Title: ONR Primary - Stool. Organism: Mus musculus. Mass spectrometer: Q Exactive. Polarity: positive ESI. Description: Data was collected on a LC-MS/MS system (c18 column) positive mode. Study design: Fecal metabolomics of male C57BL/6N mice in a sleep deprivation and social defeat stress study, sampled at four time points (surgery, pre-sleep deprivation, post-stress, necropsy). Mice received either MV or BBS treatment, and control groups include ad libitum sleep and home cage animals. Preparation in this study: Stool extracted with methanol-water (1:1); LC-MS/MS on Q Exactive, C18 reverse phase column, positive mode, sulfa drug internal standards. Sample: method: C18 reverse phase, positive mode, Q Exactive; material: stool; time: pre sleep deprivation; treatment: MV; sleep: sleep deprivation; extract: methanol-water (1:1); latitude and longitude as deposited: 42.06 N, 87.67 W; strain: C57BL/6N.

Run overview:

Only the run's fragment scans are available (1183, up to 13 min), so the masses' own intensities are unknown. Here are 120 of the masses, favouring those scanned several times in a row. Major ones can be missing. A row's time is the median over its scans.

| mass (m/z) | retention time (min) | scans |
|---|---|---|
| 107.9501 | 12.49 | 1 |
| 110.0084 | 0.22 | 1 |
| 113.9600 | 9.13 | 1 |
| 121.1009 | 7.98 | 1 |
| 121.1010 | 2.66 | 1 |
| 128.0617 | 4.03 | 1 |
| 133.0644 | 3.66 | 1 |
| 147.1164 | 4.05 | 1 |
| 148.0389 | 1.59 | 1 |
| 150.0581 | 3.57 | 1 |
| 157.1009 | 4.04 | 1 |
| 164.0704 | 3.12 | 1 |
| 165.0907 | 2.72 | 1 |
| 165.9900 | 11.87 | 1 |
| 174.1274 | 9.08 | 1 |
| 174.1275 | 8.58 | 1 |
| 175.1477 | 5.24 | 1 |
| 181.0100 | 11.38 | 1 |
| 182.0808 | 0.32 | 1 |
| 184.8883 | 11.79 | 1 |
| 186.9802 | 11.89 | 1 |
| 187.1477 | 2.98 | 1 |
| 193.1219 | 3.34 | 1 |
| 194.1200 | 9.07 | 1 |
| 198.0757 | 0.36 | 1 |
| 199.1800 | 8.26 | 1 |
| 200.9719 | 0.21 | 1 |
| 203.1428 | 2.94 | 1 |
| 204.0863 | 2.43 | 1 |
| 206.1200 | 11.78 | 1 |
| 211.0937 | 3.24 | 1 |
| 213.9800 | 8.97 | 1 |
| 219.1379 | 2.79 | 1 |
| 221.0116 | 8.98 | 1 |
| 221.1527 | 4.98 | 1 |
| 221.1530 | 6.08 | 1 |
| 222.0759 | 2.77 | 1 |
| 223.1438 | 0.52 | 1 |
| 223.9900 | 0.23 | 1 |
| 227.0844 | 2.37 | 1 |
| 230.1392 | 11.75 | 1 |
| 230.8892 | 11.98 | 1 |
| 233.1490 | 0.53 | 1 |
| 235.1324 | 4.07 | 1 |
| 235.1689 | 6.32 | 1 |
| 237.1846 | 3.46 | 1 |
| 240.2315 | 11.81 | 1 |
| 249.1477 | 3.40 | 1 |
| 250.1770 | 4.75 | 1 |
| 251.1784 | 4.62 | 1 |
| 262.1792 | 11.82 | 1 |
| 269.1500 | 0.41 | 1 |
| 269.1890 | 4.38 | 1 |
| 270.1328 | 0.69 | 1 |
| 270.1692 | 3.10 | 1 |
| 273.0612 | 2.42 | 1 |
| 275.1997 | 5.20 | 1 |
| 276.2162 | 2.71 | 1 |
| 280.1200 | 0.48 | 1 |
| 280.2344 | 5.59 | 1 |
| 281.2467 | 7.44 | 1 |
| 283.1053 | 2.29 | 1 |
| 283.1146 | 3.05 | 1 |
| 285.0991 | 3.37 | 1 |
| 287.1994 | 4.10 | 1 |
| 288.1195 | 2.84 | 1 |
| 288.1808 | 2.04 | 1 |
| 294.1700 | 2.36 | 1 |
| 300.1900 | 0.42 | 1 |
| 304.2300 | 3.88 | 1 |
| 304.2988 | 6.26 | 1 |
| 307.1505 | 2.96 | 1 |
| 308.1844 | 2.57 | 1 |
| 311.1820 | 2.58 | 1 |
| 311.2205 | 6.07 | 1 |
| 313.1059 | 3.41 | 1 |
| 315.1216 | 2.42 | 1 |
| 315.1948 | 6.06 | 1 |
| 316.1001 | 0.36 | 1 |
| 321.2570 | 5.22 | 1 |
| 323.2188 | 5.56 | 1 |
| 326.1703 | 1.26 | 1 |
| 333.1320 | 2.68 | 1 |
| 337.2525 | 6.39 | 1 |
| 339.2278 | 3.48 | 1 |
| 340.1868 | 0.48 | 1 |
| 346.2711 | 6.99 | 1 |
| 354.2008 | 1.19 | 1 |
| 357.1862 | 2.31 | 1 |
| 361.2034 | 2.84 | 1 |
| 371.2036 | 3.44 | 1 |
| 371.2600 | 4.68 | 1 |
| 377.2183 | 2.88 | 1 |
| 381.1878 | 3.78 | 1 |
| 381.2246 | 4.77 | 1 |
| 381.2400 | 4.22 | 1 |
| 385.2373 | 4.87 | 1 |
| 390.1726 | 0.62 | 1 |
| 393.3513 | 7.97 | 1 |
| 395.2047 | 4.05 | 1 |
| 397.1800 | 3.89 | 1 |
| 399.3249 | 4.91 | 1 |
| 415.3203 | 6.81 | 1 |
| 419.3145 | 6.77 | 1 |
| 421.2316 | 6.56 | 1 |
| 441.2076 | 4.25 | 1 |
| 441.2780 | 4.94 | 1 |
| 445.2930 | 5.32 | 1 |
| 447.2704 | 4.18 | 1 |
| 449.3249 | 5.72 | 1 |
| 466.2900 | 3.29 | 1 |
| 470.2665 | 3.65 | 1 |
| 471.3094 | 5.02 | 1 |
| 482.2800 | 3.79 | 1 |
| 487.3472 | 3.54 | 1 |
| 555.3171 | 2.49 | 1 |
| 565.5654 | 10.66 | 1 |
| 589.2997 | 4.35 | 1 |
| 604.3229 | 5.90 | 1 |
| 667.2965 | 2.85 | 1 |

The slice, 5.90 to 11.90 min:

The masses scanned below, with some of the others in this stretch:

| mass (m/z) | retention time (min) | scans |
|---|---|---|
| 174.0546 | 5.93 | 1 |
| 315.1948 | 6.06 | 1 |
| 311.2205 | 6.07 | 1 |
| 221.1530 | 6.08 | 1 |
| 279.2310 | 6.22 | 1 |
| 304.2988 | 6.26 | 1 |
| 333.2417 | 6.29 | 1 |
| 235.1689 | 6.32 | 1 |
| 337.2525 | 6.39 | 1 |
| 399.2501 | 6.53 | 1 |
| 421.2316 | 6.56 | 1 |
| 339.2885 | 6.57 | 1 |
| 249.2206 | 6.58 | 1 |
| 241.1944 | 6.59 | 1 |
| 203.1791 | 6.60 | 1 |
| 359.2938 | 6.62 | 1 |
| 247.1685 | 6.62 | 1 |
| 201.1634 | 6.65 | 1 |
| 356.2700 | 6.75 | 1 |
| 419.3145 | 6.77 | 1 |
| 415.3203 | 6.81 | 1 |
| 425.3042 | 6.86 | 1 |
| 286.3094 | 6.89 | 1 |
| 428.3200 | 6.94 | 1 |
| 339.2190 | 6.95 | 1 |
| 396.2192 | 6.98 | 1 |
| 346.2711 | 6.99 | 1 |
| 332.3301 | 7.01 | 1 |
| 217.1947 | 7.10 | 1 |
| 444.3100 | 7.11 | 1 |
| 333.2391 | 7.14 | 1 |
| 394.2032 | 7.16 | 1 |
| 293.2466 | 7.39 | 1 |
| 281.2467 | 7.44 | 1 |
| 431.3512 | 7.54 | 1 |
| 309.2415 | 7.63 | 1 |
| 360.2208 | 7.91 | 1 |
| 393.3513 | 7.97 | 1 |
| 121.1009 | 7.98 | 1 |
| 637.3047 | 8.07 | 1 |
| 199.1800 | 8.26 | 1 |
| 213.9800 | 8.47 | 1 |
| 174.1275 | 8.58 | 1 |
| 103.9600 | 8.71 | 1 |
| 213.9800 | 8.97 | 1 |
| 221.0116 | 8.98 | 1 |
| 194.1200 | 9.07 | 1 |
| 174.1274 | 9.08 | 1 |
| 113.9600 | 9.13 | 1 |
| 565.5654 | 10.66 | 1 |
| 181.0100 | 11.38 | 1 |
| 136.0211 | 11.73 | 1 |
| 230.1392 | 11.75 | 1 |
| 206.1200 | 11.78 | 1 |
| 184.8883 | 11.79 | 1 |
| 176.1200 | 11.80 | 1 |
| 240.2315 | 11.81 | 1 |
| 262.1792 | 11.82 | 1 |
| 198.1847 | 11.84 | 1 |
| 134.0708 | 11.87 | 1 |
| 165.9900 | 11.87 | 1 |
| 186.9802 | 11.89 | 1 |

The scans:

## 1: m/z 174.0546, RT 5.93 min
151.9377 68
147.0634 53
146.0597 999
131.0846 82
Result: The ion is C10H8NO2+.
Peak assignments:
- 146.0597 = C9H8NO+ (CO lost)
Structure candidates, most likely first:
- (2-oxo-2,3-dihydro-1H-indol-3-yl)acetic acid, O=C(O)CC1C(O)=Nc2ccccc21 as [M+H-H2O]+: 0.26
- N-Phenylmaleimide, O=C1C=CC(=O)N1c1ccccc1 as [M+H]+: 0.04
- not listed: 0.70

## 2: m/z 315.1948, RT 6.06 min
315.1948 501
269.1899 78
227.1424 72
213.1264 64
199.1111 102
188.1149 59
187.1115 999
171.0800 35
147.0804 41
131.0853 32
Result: C20H26O3, seen as [M+H]+. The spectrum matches 1,4a-dimethyl-9-oxo-7-propan-2-yl-3,4,10,10a-tetrahydro-2H-phenanthrene-1-carboxylic acid, CC(C)c1ccc2c(c1)C(=O)CC1C(C)(C(=O)O)CCCC21C (MSI level 2).
Peak assignments:
- 131.0853 = C10H11+ (C10H16O3 lost)
- 147.0804 = C10H11O+ (C10H16O2 lost)
- 171.0800 = C12H11O+ (C8H16O2 lost)
- 187.1115 = C13H15O+ (C7H12O2 lost)
- 199.1111 = C14H15O+ (C6H12O2 lost)
- 213.1264 = C15H17O+ (C5H10O2 lost)
- 227.1424 = C16H19O+ (C4H8O2 lost)
- 269.1899 = C19H25O+ (CH2O2 lost)
- 315.1948 = C20H27O3+ (precursor)

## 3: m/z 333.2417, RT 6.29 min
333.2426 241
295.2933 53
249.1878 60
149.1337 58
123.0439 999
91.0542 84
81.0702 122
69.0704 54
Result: The ion is C21H33O3+.
Peak assignments:
- 69.0704 = C5H9+
- 81.0702 = C6H9+
- 91.0542 = C7H7+
- 123.0439 = C7H7O2+
- 333.2426 = C21H33O3+ (precursor)

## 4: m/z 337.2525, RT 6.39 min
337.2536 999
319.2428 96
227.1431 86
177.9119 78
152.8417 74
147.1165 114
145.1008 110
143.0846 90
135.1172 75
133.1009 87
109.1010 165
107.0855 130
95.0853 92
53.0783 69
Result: The ion is C24H33O+. A better scan would help confirm this.
Peak assignments:
- 95.0853 = C7H11+
- 107.0855 = C8H11+
- 109.1010 = C8H13+
- 133.1009 = C10H13+
- 135.1172 = C10H15+
- 143.0846 = C11H11+ (C13H22O lost)
- 145.1008 = C11H13+ (C13H20O lost)
- 147.1165 = C11H15+ (C13H18O lost)
- 227.1431 = C16H19O+ (C8H14 lost)
- 337.2536 = C24H33O+ (precursor)

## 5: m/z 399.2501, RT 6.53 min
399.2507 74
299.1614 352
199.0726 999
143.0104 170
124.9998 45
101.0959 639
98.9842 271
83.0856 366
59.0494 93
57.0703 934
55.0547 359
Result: Best structure, with high confidence: Tri(butoxyethyl)phosphate, CCCCOCCOP(=O)(OCCOCCCC)OCCOCCCC (C18H39O7P, [M+H]+).
Peak assignments:
- 55.0547 = C4H7+
- 57.0703 = C4H9+ (piece *CCCC)
- 59.0494 = C3H7O+
- 83.0856 = C6H11+
- 98.9842 = H4O4P+
- 101.0959 = C6H13O+ (piece *CCOCCCC)
- 124.9998 = C2H6O4P+
- 143.0104 = C2H8O5P+
- 199.0726 = C6H16O5P+
- 299.1614 = C12H28O6P+ (piece *OP(=O)(OCCOCCCC)OCCOCCCC)
- 399.2507 = C18H40O7P+ (precursor)
Structure candidates for C18H39O7P [M+H]+, most likely first:
- Tri(butoxyethyl)phosphate, CCCCOCCOP(=O)(OCCOCCCC)OCCOCCCC: 0.97
- not listed: 0.03

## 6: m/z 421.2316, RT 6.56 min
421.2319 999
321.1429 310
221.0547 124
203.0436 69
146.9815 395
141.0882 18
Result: Elutes with scan 5, and the two masses fit one molecule, C18H39O7P, as [M+H]+ there and [M+Na]+ here. That would make the ion C18H39NaO7P+.
Peak assignments:
- 141.0882 = C6H14NaO2+
- 146.9815 = C2H5NaO4P+
- 203.0436 = C6H13NaO4P+
- 221.0547 = C6H15NaO5P+
- 321.1429 = C12H27NaO6P+ (C6H12O lost)
- 421.2319 = C18H39NaO7P+ (precursor)
Structure candidates for C18H39O7P [M+Na]+, most likely first:
- Tri(butoxyethyl)phosphate, CCCCOCCOP(=O)(OCCOCCCC)OCCOCCCC: 0.17
- not listed: 0.83

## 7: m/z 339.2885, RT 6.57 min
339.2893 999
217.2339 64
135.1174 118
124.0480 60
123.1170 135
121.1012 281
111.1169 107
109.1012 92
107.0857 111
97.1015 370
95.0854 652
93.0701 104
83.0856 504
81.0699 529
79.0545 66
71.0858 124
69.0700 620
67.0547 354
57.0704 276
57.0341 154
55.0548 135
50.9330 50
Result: Ion C21H39O3+, likely [M+H-H2O]+ of C21H40O4; structure open. Class: Glycerolipids.
Peak assignments:
- 55.0548 = C4H7+
- 57.0341 = C3H5O+
- 57.0704 = C4H9+
- 67.0547 = C5H7+
- 69.0700 = C5H9+
- 71.0858 = C5H11+
- 79.0545 = C6H7+
- 81.0699 = C6H9+
- 83.0856 = C6H11+
- 93.0701 = C7H9+
- 95.0854 = C7H11+
- 97.1015 = C7H13+
- 107.0857 = C8H11+
- 109.1012 = C8H13+
- 111.1169 = C8H15+
- 121.1012 = C9H13+
- 123.1170 = C9H15+
- 135.1174 = C10H15+
- 339.2893 = C21H39O3+ (precursor)

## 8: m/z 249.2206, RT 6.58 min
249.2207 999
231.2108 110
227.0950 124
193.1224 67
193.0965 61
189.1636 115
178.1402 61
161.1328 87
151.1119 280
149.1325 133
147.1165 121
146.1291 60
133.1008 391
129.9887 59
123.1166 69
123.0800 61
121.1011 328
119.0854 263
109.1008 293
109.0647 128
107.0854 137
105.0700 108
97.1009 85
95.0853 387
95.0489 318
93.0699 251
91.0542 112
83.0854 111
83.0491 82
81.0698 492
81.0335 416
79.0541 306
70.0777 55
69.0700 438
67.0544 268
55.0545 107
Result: The ion is C17H29O+.
Peak assignments:
- 55.0545 = C4H7+ (C13H22O lost)
- 67.0544 = C5H7+ (C12H22O lost)
- 69.0700 = C5H9+ (C12H20O lost)
- 79.0541 = C6H7+ (C11H22O lost)
- 81.0335 = C5H5O+ (C12H24 lost)
- 81.0698 = C6H9+ (C11H20O lost)
- 83.0491 = C5H7O+ (C12H22 lost)
- 83.0854 = C6H11+ (C11H18O lost)
- 91.0542 = C7H7+ (C10H22O lost)
- 93.0699 = C7H9+ (C10H20O lost)
- 95.0489 = C6H7O+ (C11H22 lost)
- 95.0853 = C7H11+ (C10H18O lost)
- 97.1009 = C7H13+ (C10H16O lost)
- 105.0700 = C8H9+ (C9H20O lost)
- 107.0854 = C8H11+ (C9H18O lost)
- 109.0647 = C7H9O+ (C10H20 lost)
- 109.1008 = C8H13+ (C9H16O lost)
- 119.0854 = C9H11+ (C8H18O lost)
- 121.1011 = C9H13+ (C8H16O lost)
- 123.0800 = C8H11O+ (C9H18 lost)
- 123.1166 = C9H15+ (C8H14O lost)
- 133.1008 = C10H13+ (C7H16O lost)
- 147.1165 = C11H15+ (C6H14O lost)
- 149.1325 = C11H17+ (C6H12O lost)
- 151.1119 = C10H15O+ (C7H14 lost)
- 161.1328 = C12H17+ (C5H12O lost)
- 189.1636 = C14H21+ (C3H8O lost)
- 231.2108 = C17H27+ (H2O lost)
- 249.2207 = C17H29O+ (precursor)

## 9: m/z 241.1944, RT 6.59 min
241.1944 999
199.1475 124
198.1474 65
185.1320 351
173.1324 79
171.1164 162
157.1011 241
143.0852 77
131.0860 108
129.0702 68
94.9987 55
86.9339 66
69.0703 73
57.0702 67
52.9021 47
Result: The ion is C18H25+.
Peak assignments:
- 57.0702 = C4H9+ (C14H16 lost)
- 69.0703 = C5H9+ (C13H16 lost)
- 129.0702 = C10H9+ (C8H16 lost)
- 131.0860 = C10H11+ (C8H14 lost)
- 143.0852 = C11H11+ (C7H14 lost)
- 157.1011 = C12H13+ (C6H12 lost)
- 171.1164 = C13H15+ (C5H10 lost)
- 173.1324 = C13H17+ (C5H8 lost)
- 185.1320 = C14H17+ (C4H8 lost)
- 199.1475 = C15H19+ (C3H6 lost)
- 241.1944 = C18H25+ (precursor)

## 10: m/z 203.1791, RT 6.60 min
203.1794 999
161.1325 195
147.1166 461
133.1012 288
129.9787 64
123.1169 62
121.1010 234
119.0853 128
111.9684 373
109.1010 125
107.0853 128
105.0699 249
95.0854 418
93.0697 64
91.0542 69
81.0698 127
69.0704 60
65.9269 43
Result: The ion is C15H23+.
Peak assignments:
- 69.0704 = C5H9+ (C10H14 lost)
- 81.0698 = C6H9+ (C9H14 lost)
- 91.0542 = C7H7+ (C8H16 lost)
- 93.0697 = C7H9+ (C8H14 lost)
- 95.0854 = C7H11+ (C8H12 lost)
- 105.0699 = C8H9+ (C7H14 lost)
- 107.0853 = C8H11+ (C7H12 lost)
- 109.1010 = C8H13+ (C7H10 lost)
- 119.0853 = C9H11+ (C6H12 lost)
- 121.1010 = C9H13+ (C6H10 lost)
- 123.1169 = C9H15+ (C6H8 lost)
- 133.1012 = C10H13+ (C5H10 lost)
- 147.1166 = C11H15+ (C4H8 lost)
- 161.1325 = C12H17+ (C3H6 lost)
- 203.1794 = C15H23+ (precursor)

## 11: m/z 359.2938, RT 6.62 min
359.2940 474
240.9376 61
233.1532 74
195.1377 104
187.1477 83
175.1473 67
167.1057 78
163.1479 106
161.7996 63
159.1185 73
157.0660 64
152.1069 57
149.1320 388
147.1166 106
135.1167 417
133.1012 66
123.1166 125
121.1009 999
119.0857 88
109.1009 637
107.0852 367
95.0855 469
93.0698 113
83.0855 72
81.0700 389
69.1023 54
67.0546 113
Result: The ion is C24H39O2+. Class: Steroids and steroid derivatives.
Peak assignments:
- 67.0546 = C5H7+
- 81.0700 = C6H9+
- 83.0855 = C6H11+
- 93.0698 = C7H9+
- 95.0855 = C7H11+
- 107.0852 = C8H11+
- 109.1009 = C8H13+
- 119.0857 = C9H11+
- 121.1009 = C9H13+
- 123.1166 = C9H15+
- 133.1012 = C10H13+
- 135.1167 = C10H15+
- 147.1166 = C11H15+
- 149.1320 = C11H17+
- 163.1479 = C12H19+ (C12H20O2 lost)
- 167.1057 = C10H15O2+ (C14H24 lost)
- 175.1473 = C13H19+ (C11H20O2 lost)
- 187.1477 = C14H19+ (C10H20O2 lost)
- 195.1377 = C12H19O2+ (C12H20 lost)
- 233.1532 = C15H21O2+ (C9H18 lost)
- 359.2940 = C24H39O2+ (precursor)

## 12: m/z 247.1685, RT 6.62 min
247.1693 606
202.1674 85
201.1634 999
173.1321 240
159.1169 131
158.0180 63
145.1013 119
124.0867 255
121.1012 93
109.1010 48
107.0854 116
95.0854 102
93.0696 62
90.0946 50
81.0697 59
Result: The ion is C16H23O2+.
Peak assignments:
- 81.0697 = C6H9+ (C10H14O2 lost)
- 93.0696 = C7H9+ (C9H14O2 lost)
- 95.0854 = C7H11+ (C9H12O2 lost)
- 107.0854 = C8H11+ (C8H12O2 lost)
- 109.1010 = C8H13+ (C8H10O2 lost)
- 121.1012 = C9H13+ (C7H10O2 lost)
- 145.1013 = C11H13+ (C5H10O2 lost)
- 159.1169 = C12H15+ (C4H8O2 lost)
- 173.1321 = C13H17+ (C3H6O2 lost)
- 201.1634 = C15H21+ (CH2O2 lost)
- 247.1693 = C16H23O2+ (precursor)
Structure candidates for C16H22O2 [M+H]+, most likely first:
- C=C1CCCC2(C)CC3OC(=O)C4(CC4)C3CC12: 0.19
- CC1=C2C3OC(=O)C(C)(C)C3CCC2(C)C=CC1: 0.03
- not listed: 0.78

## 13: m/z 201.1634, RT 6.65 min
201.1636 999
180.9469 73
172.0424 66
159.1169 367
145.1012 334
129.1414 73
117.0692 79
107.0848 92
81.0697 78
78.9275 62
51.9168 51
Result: The ion is C15H21+.
Peak assignments:
- 81.0697 = C6H9+ (C9H12 lost)
- 107.0848 = C8H11+ (C7H10 lost)
- 117.0692 = C9H9+ (C6H12 lost)
- 145.1012 = C11H13+ (C4H8 lost)
- 159.1169 = C12H15+ (C3H6 lost)
- 201.1636 = C15H21+ (precursor)

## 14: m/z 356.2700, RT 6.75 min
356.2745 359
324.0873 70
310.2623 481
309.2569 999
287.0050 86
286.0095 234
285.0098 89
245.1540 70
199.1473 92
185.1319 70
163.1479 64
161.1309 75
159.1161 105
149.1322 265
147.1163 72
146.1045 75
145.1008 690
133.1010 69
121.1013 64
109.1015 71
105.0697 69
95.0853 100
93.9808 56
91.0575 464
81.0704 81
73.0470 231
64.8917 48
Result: By mass alone: 163.1479 C12H19+, 159.1161 C12H15+, 149.1322 C11H17+, 147.1163 C11H15+, 145.1008 C11H13+, 133.1010 C10H13+, 121.1013 C9H13+, 109.1015 C8H13+, 105.0697 C8H9+, 95.0853 C7H11+, 81.0704 C6H9+.

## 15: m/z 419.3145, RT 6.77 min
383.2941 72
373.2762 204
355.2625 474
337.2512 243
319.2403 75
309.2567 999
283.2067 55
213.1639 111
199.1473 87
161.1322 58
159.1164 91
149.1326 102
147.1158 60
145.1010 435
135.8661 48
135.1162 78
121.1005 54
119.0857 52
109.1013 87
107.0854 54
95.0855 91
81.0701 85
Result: Level 3: related to the [M+H]+ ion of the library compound, CC(C)C(C)OC(=O)CCC(C)C1CCC2C3CCC4CC(O)CCC4(C)C3CC(=O)C12C, with -C3H6 (-42.0470 Da). Formula C26H42O4, [M+H]+. The link is tentative.
Peak assignments:
- 81.0701 = C6H9+
- 95.0855 = C7H11+
- 107.0854 = C8H11+
- 109.1013 = C8H13+
- 119.0857 = C9H11+
- 121.1005 = C9H13+
- 135.1162 = C10H15+
- 145.1010 = C11H13+
- 147.1158 = C11H15+
- 149.1326 = C11H17+
- 159.1164 = C12H15+
- 161.1322 = C12H17+
- 199.1473 = C15H19+
- 213.1639 = C16H21+
- 309.2567 = C23H33+
- 319.2403 = C24H31+
- 383.2941 = C26H39O2+ (2 H2O lost)

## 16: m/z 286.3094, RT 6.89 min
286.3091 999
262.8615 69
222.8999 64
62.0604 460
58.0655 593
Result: The ion is C18H40NO+.
Peak assignments:
- 58.0655 = C3H8N+
- 62.0604 = C2H8NO+
- 286.3091 = C18H40NO+ (precursor)

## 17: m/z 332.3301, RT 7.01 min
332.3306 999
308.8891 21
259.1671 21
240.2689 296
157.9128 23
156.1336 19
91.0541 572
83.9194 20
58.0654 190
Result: The ion is C23H42N+. Class: Benzene and substituted derivatives.
Peak assignments:
- 58.0654 = C3H8N+
- 91.0541 = C7H7+
- 240.2689 = C16H34N+ (C7H8 lost)
- 332.3306 = C23H42N+ (precursor)

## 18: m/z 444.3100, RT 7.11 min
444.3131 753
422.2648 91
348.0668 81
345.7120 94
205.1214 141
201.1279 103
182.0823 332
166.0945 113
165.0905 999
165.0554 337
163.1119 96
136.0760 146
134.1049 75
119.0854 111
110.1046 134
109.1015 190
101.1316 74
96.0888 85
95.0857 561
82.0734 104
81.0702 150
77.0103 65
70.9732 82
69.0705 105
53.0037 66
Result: Tentatively the lipid FA 18:2 amide of tyrosine (C27H41NO4, [M+H]+).
Peak assignments:
- 69.0705 = C5H9+
- 81.0702 = C6H9+
- 95.0857 = C7H11+
- 101.1316 = C7H17+
- 109.1015 = C8H13+
- 119.0854 = C9H11+
- 136.0760 = C8H10NO+
- 163.1119 = C11H15O+
- 165.0905 = C10H13O2+
- 201.1279 = C14H17O+
- 205.1214 = C13H17O2+
- 444.3131 = C27H42NO4+ (precursor)

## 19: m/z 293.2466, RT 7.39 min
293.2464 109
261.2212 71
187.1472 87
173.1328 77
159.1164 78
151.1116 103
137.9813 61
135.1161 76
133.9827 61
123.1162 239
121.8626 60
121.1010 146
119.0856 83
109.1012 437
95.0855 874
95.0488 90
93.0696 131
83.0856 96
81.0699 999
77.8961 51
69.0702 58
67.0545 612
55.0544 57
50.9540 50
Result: The ion is C19H33O2+.
Peak assignments:
- 55.0544 = C4H7+
- 67.0545 = C5H7+
- 69.0702 = C5H9+
- 81.0699 = C6H9+
- 83.0856 = C6H11+
- 93.0696 = C7H9+
- 95.0488 = C6H7O+ (C13H26O lost)
- 95.0855 = C7H11+ (C12H22O2 lost)
- 109.1012 = C8H13+ (C11H20O2 lost)
- 119.0856 = C9H11+ (C10H22O2 lost)
- 121.1010 = C9H13+ (C10H20O2 lost)
- 123.1162 = C9H15+ (C10H18O2 lost)
- 135.1161 = C10H15+ (C9H18O2 lost)
- 151.1116 = C10H15O+ (C9H18O lost)
- 159.1164 = C12H15+
- 261.2212 = C18H29O+ (CH4O lost)
- 293.2464 = C19H33O2+ (precursor)

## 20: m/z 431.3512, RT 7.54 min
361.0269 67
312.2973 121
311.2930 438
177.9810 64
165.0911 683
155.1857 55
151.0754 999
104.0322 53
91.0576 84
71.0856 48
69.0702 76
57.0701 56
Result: The ion is C28H47O3+.
Peak assignments:
- 57.0701 = C4H9+
- 69.0702 = C5H9+
- 71.0856 = C5H11+
- 151.0754 = C9H11O2+
- 165.0911 = C10H13O2+
- 311.2930 = C20H39O2+ (C8H8O lost)
Structure candidates for C28H46O3 [M+H]+, most likely first:
- Cc1c(O)cc2c(c1C)OC(C)(CCCC(C)CCCC(C)CCCC(C)C)CC2=O: 0.07
- CC(=CCC1=C(O)C(C)=C(C)C(=O)C1=O)CCCC(C)CCCC(C)CCCC(C)C: 0.05
- Cc1c(O)cc2c(c1C)OC(C)(CCCC(C)CCCC(C)CCC1OC1(C)C)CC2 (in silico): 0.03
- Cc1c(O)cc2c(c1C)OC(C)(CCCC(C)CCCC(C)CCCC(C)C=O)CC2 (in silico): 0.03
- not listed: 0.82

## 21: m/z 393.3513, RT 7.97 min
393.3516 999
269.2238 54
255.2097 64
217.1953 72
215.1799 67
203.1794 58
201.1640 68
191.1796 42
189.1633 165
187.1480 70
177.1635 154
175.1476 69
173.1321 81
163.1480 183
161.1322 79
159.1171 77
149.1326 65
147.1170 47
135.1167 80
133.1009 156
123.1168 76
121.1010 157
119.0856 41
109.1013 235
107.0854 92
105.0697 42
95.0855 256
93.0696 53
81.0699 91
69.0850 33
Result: The ion is C29H45+.
Peak assignments:
- 81.0699 = C6H9+
- 93.0696 = C7H9+
- 95.0855 = C7H11+
- 105.0697 = C8H9+
- 107.0854 = C8H11+
- 109.1013 = C8H13+
- 119.0856 = C9H11+
- 121.1010 = C9H13+
- 123.1168 = C9H15+
- 133.1009 = C10H13+
- 135.1167 = C10H15+
- 147.1170 = C11H15+
- 149.1326 = C11H17+
- 159.1171 = C12H15+
- 161.1322 = C12H17+
- 163.1480 = C12H19+
- 173.1321 = C13H17+
- 175.1476 = C13H19+
- 177.1635 = C13H21+
- 187.1480 = C14H19+
- 189.1633 = C14H21+
- 191.1796 = C14H23+
- 201.1640 = C15H21+ (C14H24 lost)
- 203.1794 = C15H23+ (C14H22 lost)
- 215.1799 = C16H23+ (C13H22 lost)
- 217.1953 = C16H25+ (C13H20 lost)
- 255.2097 = C19H27+ (C10H18 lost)
- 393.3516 = C29H45+ (precursor)

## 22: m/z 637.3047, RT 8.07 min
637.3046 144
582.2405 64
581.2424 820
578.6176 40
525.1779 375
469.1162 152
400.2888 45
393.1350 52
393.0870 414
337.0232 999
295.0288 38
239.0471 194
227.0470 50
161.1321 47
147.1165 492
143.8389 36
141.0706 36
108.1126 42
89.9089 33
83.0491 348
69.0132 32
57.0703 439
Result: [M+H]+ of C33H50O8P2; best candidate, uncertain: CC(C)(C)c1ccc(OP2(=O)OCC3(CO2)COP(=O)(Oc2ccc(C(C)(C)C)cc2C(C)(C)C)OC3)c(C(C)(C)C)c1.
Peak assignments:
- 57.0703 = C4H9+
- 83.0491 = C5H7O+
- 147.1165 = C11H15+
- 161.1321 = C12H17+
- 227.0470 = C10H12O4P+
- 239.0471 = C11H12O4P+
- 337.0232 = C11H15O8P2+
- 393.0870 = C15H23O8P2+
- 469.1162 = C21H27O8P2+ (C12H24 lost)
- 525.1779 = C25H35O8P2+ (C8H16 lost)
- 581.2424 = C29H43O8P2+ (C4H8 lost)
- 637.3046 = C33H51O8P2+ (precursor)
Structure candidates for C33H50O8P2 [M+H]+, most likely first:
- CC(C)(C)c1ccc(OP2(=O)OCC3(CO2)COP(=O)(Oc2ccc(C(C)(C)C)cc2C(C)(C)C)OC3)c(C(C)(C)C)c1: 0.64
- not listed: 0.36

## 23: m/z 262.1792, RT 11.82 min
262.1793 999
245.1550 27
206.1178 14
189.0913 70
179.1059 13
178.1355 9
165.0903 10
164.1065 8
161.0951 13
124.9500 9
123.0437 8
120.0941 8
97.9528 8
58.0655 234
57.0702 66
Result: The ion is C16H24NO2+.
Peak assignments:
- 57.0702 = C4H9+
- 58.0655 = C3H8N+
- 161.0951 = C11H13O+ (C5H11NO lost)
- 165.0903 = C10H13O2+ (C6H11N lost)
- 179.1059 = C11H15O2+ (C5H9N lost)
- 189.0913 = C12H13O2+ (C4H11N lost)
- 206.1178 = C12H16NO2+ (C4H8 lost)
- 262.1793 = C16H24NO2+ (precursor)

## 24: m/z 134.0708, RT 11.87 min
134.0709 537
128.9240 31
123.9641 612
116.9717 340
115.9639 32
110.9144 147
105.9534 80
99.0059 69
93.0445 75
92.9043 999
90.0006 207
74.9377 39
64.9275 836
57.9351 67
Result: Reads as inorganic or metal-containing ion.

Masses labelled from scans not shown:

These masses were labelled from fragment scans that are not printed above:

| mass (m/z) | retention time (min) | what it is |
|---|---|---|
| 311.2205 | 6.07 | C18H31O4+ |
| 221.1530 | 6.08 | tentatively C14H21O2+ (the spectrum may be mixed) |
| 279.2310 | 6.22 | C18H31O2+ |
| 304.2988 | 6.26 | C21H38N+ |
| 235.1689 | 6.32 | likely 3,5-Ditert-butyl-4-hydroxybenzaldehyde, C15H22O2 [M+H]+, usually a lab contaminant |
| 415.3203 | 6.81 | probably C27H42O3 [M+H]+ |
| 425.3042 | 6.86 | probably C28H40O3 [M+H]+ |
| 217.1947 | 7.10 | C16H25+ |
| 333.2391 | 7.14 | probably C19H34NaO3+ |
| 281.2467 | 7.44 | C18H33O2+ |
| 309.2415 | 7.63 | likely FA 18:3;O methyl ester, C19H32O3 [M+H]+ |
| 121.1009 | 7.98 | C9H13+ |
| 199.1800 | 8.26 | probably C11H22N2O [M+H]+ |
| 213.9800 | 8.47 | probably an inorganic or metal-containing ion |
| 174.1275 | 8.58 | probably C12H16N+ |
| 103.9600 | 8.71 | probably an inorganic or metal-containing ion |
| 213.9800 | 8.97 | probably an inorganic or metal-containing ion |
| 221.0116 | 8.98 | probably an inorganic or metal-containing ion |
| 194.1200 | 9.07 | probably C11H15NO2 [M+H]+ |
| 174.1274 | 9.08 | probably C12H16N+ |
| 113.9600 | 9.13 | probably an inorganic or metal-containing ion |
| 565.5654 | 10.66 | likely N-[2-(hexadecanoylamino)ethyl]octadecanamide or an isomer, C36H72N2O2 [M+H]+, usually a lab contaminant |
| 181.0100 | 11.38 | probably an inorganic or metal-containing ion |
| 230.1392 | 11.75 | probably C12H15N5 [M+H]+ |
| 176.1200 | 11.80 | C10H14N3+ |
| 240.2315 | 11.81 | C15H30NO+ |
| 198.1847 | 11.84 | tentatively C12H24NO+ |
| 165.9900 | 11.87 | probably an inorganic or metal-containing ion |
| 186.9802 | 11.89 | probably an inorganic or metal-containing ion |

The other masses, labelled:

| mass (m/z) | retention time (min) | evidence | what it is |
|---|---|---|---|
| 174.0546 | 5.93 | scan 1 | C10H8NO2+ |
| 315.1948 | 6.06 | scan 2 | putatively 1,4a-dimethyl-9-oxo-7-propan-2-yl-3,4,10,10a-tetrahydro-2H-phenanthrene-1-carboxylic acid, C20H26O3 [M+H]+ |
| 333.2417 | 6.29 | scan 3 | C21H33O3+ |
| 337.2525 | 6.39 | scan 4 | probably C24H33O+ |
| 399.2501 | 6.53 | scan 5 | Tri(butoxyethyl)phosphate, C18H39O7P [M+H]+, usually a lab contaminant |
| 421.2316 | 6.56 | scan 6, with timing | probably [M+Na]+ of the molecule that gives 399.2501 (Tri(butoxyethyl)phosphate), usually a lab contaminant |
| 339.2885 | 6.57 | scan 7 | probably C21H40O4 [M+H-H2O]+ |
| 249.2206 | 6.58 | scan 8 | C17H29O+ |
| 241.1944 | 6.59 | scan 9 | C18H25+ |
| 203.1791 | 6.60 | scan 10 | C15H23+ |
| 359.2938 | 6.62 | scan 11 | C24H39O2+ |
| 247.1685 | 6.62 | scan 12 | C16H23O2+ |
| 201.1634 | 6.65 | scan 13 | C15H21+ |
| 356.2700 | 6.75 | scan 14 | not assigned |
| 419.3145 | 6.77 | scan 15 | probably C26H42O4 [M+H]+ |
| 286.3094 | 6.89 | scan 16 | C18H40NO+ |
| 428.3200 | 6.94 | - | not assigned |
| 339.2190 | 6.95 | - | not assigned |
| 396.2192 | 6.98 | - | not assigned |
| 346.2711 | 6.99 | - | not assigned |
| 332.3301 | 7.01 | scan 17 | C23H42N+ |
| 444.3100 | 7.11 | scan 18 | tentatively FA 18:2 amide of tyrosine, C27H41NO4 [M+H]+ |
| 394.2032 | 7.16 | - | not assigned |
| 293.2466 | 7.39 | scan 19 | C19H33O2+ |
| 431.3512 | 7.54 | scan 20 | C28H47O3+ |
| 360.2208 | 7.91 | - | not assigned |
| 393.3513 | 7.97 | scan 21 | C29H45+ |
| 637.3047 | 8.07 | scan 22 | tentatively CC(C)(C)c1ccc(OP2(=O)OCC3(CO2)COP(=O)(Oc2ccc(C(C)(C)C)cc2C(C)(C)C)OC3)c(C(C)(C)C)c1, C33H50O8P2 [M+H]+, usually a lab contaminant |
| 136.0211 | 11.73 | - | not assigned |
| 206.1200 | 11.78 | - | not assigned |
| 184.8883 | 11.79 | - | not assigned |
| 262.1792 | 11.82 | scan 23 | C16H24NO2+ |
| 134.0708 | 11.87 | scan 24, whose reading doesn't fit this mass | not assigned |

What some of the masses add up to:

- At 6.53 min, 2 masses probably come from one molecule, Tri(butoxyethyl)phosphate (C18H39O7P), usually a lab contaminant: 399.2501 [M+H]+ and 421.2316 [M+Na]+.